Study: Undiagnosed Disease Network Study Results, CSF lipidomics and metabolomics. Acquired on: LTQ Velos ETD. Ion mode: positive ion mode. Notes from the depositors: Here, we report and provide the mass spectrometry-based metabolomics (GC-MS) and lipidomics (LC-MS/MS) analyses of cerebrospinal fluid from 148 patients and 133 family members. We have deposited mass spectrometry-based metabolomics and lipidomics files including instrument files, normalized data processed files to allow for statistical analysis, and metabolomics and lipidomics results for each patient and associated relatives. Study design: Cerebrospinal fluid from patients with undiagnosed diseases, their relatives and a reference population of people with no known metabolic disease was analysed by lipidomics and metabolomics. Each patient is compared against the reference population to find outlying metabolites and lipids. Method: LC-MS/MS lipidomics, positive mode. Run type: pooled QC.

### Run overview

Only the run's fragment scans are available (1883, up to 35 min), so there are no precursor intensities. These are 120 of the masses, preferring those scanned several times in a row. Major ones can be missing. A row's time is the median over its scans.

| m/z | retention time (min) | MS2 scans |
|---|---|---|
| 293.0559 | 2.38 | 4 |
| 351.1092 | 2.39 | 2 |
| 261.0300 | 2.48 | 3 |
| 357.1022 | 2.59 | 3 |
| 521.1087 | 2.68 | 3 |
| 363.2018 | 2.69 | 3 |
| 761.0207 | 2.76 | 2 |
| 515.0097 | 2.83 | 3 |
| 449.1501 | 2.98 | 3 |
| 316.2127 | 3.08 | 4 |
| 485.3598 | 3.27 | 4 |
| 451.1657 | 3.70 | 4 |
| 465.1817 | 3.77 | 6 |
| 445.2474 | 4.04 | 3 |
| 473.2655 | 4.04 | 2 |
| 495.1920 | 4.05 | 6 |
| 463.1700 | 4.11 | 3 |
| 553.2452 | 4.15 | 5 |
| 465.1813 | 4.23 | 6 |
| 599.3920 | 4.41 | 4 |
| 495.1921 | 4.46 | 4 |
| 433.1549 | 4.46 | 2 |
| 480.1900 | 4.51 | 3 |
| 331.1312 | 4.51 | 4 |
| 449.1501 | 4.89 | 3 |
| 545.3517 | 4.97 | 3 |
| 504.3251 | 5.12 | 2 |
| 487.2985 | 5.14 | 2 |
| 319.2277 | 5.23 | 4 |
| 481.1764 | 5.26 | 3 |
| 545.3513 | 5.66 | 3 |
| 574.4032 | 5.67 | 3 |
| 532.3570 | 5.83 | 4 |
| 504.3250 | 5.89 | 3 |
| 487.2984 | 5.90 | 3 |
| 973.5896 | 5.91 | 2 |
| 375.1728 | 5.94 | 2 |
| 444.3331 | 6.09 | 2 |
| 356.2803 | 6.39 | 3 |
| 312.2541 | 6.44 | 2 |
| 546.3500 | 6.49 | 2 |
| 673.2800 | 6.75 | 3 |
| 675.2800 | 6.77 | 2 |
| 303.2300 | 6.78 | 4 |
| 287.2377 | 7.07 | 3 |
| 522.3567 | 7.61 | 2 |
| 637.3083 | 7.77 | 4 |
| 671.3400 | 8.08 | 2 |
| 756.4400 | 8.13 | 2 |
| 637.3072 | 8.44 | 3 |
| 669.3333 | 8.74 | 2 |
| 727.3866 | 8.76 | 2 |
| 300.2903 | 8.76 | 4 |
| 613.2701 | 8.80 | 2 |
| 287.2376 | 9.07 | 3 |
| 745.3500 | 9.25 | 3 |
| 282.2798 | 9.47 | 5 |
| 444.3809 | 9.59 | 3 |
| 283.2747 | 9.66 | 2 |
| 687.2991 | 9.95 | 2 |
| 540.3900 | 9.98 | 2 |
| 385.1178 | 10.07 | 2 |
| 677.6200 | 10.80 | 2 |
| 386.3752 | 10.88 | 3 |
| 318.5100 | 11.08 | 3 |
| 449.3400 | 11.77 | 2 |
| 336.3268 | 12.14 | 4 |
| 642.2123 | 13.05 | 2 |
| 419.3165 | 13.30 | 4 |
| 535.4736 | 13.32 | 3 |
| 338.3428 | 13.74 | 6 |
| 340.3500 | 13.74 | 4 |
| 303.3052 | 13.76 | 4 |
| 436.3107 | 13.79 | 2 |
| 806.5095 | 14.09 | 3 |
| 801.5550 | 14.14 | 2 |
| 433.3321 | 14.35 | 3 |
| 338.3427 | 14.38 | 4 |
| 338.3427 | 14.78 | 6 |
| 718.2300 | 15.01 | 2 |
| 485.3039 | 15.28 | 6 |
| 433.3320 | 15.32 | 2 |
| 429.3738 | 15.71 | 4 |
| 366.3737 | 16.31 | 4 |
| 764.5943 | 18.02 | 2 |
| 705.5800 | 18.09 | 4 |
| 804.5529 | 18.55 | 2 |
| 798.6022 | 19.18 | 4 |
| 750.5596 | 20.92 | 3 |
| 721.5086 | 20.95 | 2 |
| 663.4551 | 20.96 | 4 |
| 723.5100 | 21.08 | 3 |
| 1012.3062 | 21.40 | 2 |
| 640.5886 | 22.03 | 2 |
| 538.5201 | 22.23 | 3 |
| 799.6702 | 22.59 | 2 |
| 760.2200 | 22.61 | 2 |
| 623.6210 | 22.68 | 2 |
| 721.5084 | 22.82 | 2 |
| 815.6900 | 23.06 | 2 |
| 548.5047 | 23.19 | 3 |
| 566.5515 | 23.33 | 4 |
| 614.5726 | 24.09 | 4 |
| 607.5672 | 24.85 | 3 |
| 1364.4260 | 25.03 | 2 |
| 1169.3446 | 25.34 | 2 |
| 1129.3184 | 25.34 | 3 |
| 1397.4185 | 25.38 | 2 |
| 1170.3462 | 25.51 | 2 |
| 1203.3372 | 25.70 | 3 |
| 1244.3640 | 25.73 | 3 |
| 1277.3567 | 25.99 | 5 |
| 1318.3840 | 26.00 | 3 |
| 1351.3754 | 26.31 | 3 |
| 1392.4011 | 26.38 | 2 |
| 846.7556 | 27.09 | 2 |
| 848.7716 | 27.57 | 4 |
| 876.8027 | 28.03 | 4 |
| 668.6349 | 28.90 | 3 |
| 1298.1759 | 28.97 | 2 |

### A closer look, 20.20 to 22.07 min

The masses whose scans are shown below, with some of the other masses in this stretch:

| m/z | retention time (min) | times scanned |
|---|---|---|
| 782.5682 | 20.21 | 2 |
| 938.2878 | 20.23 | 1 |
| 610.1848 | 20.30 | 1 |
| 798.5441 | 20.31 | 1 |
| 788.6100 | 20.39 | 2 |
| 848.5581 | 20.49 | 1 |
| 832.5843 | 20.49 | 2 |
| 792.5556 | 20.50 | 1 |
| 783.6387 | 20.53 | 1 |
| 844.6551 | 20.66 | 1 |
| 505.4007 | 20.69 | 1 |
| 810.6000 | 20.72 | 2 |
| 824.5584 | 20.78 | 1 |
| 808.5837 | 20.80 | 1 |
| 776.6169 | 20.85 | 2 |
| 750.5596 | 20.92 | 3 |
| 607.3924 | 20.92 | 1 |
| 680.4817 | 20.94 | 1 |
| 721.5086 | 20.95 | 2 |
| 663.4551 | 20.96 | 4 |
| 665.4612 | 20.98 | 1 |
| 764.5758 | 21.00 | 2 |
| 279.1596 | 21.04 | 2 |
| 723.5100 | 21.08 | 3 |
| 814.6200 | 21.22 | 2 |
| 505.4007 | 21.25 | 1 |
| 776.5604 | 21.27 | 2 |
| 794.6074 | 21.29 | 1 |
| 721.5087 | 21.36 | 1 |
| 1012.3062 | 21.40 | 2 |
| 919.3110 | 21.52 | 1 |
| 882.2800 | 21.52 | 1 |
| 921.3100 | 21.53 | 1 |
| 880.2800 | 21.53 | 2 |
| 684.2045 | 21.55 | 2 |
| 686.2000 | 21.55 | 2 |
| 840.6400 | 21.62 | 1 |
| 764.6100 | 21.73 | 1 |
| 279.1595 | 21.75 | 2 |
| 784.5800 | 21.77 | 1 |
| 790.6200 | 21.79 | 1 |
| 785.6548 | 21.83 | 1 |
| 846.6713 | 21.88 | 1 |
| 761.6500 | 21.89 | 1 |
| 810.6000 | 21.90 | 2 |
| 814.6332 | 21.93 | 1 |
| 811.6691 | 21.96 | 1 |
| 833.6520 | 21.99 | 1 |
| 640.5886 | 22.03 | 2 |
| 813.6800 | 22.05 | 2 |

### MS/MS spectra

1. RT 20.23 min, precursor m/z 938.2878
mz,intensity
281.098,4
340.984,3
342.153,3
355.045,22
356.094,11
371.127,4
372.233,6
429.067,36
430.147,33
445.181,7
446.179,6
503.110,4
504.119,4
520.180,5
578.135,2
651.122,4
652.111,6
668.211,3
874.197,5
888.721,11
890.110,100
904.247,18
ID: Reads as siloxane background ion. This scan alone may not settle the call.

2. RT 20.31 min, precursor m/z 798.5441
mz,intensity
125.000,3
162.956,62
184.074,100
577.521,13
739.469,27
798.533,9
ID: Ion C42H82KNO8P+, likely [M+K]+ of C42H82NO8P; structure open.
Assigned peaks:
- 739.469 C39H73KO8P+
- 577.521 C37H69O4+
- 162.956 C2H5KO4P+

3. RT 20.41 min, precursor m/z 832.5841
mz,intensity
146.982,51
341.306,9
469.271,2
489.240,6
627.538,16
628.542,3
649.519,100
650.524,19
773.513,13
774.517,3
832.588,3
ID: Tentatively the lipid PC 38:4 (C46H84NO8P, [M+Na]+).
Assigned peaks:
- 832.588 C46H84NNaO8P+ (precursor)
- 773.513 C43H75NaO8P+
- 627.538 C41H71O4+
- 489.240 C25H39NaO6P+
- 341.306 C21H41O3+
- 146.982 C2H5NaO4P+

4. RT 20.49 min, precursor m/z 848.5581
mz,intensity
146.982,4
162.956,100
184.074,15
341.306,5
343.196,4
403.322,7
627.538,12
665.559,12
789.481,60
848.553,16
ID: Appears at about the same time as scan 3, and together they fit one molecule, C46H84NO8P, as [M+Na]+ there and [M+K]+ here. So this ion is probably C46H84KNO8P+.
Assigned peaks:
- 848.553 C46H84KNO8P+ (precursor)
- 627.538 C41H71O4+
- 403.322 C26H43O3+
- 341.306 C21H41O3+
- 162.956 C2H5KO4P+

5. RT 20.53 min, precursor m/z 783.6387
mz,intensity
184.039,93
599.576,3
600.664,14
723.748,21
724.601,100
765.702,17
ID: Probably SM 40:3;O2, C45H87N2O6P, as [M+H]+. This scan alone may not settle the call.
Assigned peaks:
- 724.601 C43H83NO5P+
- 184.039 C11H6NO2+

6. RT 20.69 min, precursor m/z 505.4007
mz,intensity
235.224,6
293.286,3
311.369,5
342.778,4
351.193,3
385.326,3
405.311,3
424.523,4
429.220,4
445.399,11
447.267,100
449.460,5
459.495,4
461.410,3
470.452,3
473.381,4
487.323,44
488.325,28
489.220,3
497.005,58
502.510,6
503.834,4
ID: Tentative composition C30H53N2O4+. This scan alone may not settle the call. Some main peaks are unassigned, so the spectrum may be mixed.

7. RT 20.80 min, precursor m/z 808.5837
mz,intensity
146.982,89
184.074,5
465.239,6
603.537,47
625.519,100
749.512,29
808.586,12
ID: Tentative composition C44H84NNaO8P+. Likely class: Glycerophospholipids.
Assigned peaks:
- 808.586 C44H84NNaO8P+ (precursor)
- 749.512 C41H75NaO8P+
- 603.537 C39H71O4+
- 465.239 C23H39NaO6P+
- 146.982 C2H5NaO4P+

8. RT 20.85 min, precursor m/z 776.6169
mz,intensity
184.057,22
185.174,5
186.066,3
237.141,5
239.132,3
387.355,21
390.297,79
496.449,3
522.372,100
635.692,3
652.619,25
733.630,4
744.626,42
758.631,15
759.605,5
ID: Composition C43H87NO8P+; not identified further. This scan alone may not settle the call.

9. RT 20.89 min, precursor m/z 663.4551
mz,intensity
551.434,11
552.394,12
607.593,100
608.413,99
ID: Composition C42H64O4P+; not identified further. This scan alone may not settle the call.

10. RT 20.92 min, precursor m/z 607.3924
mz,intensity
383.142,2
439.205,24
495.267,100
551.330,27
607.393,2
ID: Ion C38H56O4P+, likely [M+H]+ of C38H55O4P; structure open. Likely class: Organic phosphoric acids and derivatives.
Candidates for C38H55O4P [M+H]+, with the chance of each:
- CC(C)(C)c1ccc(OP(=O)(Oc2ccc(C(C)(C)C)cc2C(C)(C)C)Oc2ccc(C(C)(C)C)cc2C(C)(C)C)cc1 (in silico) (16%)
- (2-tert-butylphenyl) bis(2,4-ditert-butylphenyl) phosphate, CC(C)(C)c1ccc(OP(=O)(Oc2ccccc2C(C)(C)C)Oc2ccc(C(C)(C)C)cc2C(C)(C)C)c(C(C)(C)C)c1 (4%)
- not listed (80%)
Assigned peaks:
- 607.393 C38H56O4P+ (precursor)
- 551.330 C34H48O4P+
- 495.267 C30H40O4P+
- 439.205 C26H32O4P+

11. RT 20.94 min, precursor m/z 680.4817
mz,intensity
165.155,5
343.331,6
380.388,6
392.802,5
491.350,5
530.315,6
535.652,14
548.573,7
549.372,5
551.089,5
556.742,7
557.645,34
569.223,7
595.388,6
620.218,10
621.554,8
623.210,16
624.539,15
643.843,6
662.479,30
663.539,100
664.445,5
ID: Tentative composition C42H67NO4P+. Another ion of the same compound would help confirm this.

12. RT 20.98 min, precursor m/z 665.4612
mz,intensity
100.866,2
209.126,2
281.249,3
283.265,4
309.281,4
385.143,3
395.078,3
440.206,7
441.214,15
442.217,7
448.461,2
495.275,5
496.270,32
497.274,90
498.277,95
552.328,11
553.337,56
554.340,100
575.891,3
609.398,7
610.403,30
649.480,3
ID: Tentative composition C42H64O4P+. The selected precursor is its M+2 isotope peak.

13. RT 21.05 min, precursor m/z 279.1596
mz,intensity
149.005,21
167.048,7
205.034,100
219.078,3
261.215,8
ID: Composition C16H23O4+; not identified further. This scan alone may not settle the call. Some main peaks are unassigned, so the spectrum may be mixed.

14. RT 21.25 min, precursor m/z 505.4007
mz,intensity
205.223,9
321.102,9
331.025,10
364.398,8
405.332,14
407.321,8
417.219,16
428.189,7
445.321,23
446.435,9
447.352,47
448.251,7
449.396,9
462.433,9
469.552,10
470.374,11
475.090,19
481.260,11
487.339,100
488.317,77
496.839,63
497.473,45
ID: Tentative composition C30H53N2O4+. This scan alone may not settle the call.

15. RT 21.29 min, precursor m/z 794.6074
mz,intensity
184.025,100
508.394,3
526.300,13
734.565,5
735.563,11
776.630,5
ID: Tentative composition C46H85NO7P+.

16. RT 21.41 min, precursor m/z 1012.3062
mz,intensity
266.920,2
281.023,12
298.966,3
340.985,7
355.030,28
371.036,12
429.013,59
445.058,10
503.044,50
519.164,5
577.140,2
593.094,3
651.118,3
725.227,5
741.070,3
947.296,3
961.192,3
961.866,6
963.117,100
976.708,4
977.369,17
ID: Reads as siloxane background ion. This scan alone may not settle the call.

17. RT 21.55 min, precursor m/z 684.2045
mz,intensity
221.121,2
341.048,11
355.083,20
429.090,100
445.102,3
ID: Reads as siloxane background ion. This scan alone may not settle the call.

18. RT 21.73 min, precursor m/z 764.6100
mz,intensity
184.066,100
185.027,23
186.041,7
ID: Tentative composition C42H85NO8P+. The selected precursor is its M+2 isotope peak.

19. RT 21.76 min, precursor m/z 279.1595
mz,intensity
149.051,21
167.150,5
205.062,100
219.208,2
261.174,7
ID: Composition C16H23O4+; not identified further. This scan alone may not settle the call. Some main peaks are unassigned, so the spectrum may be mixed.

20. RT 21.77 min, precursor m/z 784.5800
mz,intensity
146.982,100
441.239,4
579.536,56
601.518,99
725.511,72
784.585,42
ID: Tentative composition C42H84NNaO8P+. Likely class: Glycerophospholipids.
Assigned peaks:
- 784.585 C42H84NNaO8P+ (precursor)
- 725.511 C39H75NaO8P+
- 601.518 C37H70NaO4+
- 579.536 C37H71O4+
- 441.239 C21H39NaO6P+
- 146.982 C2H5NaO4P+

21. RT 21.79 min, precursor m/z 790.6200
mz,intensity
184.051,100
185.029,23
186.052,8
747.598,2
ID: Tentative composition C47H84NO8+.
Assigned peaks:
- 185.029 C4H9O8+
- 184.051 C12H8O2+•

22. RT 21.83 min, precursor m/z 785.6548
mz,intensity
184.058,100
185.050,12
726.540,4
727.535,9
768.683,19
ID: Tentative composition C45H90N2O6P+. Some main peaks are unassigned, so the spectrum may be mixed.

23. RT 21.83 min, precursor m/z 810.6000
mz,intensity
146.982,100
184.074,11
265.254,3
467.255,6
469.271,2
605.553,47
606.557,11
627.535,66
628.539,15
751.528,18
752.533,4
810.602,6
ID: Composition C44H86NNaO8P+; not identified further. This scan alone may not settle the call.
Assigned peaks:
- 810.602 C44H86NNaO8P+ (precursor)
- 751.528 C41H77NaO8P+
- 605.553 C39H73O4+
- 467.255 C23H41NaO6P+
- 146.982 C2H5NaO4P+

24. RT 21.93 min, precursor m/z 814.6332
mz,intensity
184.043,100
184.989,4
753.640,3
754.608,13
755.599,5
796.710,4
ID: Composition C46H89NO8P+; not identified further. Likely class: Glycerophospholipids. This scan alone may not settle the call.
Assigned peaks:
- 755.599 C44H84O7P+

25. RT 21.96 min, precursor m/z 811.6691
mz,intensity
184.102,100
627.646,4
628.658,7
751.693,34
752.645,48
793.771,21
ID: Probably SM 42:3;O2, C47H91N2O6P, as [M+H]+. This scan alone may not settle the call.
Assigned peaks:
- 627.646 C44H83O+

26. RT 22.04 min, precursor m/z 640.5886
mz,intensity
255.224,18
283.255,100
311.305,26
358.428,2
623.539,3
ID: Composition C39H78NO5+; not identified further. This scan alone may not settle the call. Some main peaks are unassigned, so the spectrum may be mixed.

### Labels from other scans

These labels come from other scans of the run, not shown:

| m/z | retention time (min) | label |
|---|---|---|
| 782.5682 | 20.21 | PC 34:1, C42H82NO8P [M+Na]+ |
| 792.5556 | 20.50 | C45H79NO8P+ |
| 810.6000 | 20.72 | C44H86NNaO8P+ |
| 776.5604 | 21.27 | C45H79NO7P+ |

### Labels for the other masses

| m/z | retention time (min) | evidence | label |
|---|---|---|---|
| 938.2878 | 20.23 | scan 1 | probably a siloxane background ion |
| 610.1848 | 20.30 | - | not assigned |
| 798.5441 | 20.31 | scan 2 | probably C42H82NO8P [M+K]+ |
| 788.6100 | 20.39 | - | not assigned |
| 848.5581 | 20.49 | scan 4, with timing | probably [M+K]+ of the molecule that gives 832.5843 (tentatively PC 38:4) |
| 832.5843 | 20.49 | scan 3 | tentatively PC 38:4, C46H84NO8P [M+Na]+ |
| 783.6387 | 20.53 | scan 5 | likely SM 40:3;O2, C45H87N2O6P [M+H]+ |
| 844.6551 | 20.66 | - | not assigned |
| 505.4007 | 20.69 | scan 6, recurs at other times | tentatively C30H53N2O4+ (the spectrum may be mixed) (perhaps background, or a peak's tail) |
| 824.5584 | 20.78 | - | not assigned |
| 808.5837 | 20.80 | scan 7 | tentatively C44H84NNaO8P+ |
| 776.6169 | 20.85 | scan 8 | probably C43H87NO8P+ |
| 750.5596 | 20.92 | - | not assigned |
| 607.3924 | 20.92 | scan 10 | probably C38H55O4P [M+H]+ |
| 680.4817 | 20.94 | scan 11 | tentatively C42H67NO4P+ |
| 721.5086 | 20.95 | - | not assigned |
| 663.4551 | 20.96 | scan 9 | probably C42H64O4P+ |
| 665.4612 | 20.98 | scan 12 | perhaps an isotope peak of C42H64O4P+ |
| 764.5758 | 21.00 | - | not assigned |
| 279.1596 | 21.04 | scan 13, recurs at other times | probably C16H23O4+ (the spectrum may be mixed) (perhaps background, or a peak's tail) |
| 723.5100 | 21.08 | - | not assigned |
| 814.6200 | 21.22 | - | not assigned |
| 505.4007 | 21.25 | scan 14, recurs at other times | tentatively C30H53N2O4+ (perhaps background, or a peak's tail) |
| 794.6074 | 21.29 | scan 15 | tentatively C46H85NO7P+ |
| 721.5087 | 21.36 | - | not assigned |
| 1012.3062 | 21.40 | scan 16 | probably a siloxane background ion |
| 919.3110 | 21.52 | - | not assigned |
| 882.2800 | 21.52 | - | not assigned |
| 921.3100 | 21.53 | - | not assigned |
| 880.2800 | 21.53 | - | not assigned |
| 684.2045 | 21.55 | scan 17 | probably a siloxane background ion |
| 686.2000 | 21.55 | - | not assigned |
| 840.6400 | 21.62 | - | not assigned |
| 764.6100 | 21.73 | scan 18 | perhaps an isotope peak of C42H85NO8P+ |
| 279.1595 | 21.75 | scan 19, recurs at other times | probably C16H23O4+ (the spectrum may be mixed) (perhaps background, or a peak's tail) |
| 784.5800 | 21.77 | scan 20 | tentatively C42H84NNaO8P+ |
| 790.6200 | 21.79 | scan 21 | tentatively C47H84NO8+ |
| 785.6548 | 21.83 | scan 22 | tentatively C45H90N2O6P+ (the spectrum may be mixed) |
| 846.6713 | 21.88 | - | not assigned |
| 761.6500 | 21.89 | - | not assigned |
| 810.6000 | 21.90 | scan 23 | probably C44H86NNaO8P+ |
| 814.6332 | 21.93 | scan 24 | probably C46H89NO8P+ |
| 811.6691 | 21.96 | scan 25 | likely SM 42:3;O2, C47H91N2O6P [M+H]+ |
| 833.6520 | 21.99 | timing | probably [M+Na]+ of the molecule that gives 811.6691 (likely SM 42:3;O2) |
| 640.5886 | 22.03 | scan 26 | probably C39H78NO5+ (the spectrum may be mixed) |
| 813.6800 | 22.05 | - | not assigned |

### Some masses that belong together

- At 20.49 min, 2 masses probably come from one molecule, tentatively PC 38:4 (C46H84NO8P): 832.5843 [M+Na]+ and 848.5581 [M+K]+.
- At 21.96 min, 2 masses probably come from one molecule, likely SM 42:3;O2 (C47H91N2O6P): 811.6691 [M+H]+ and 833.6520 [M+Na]+.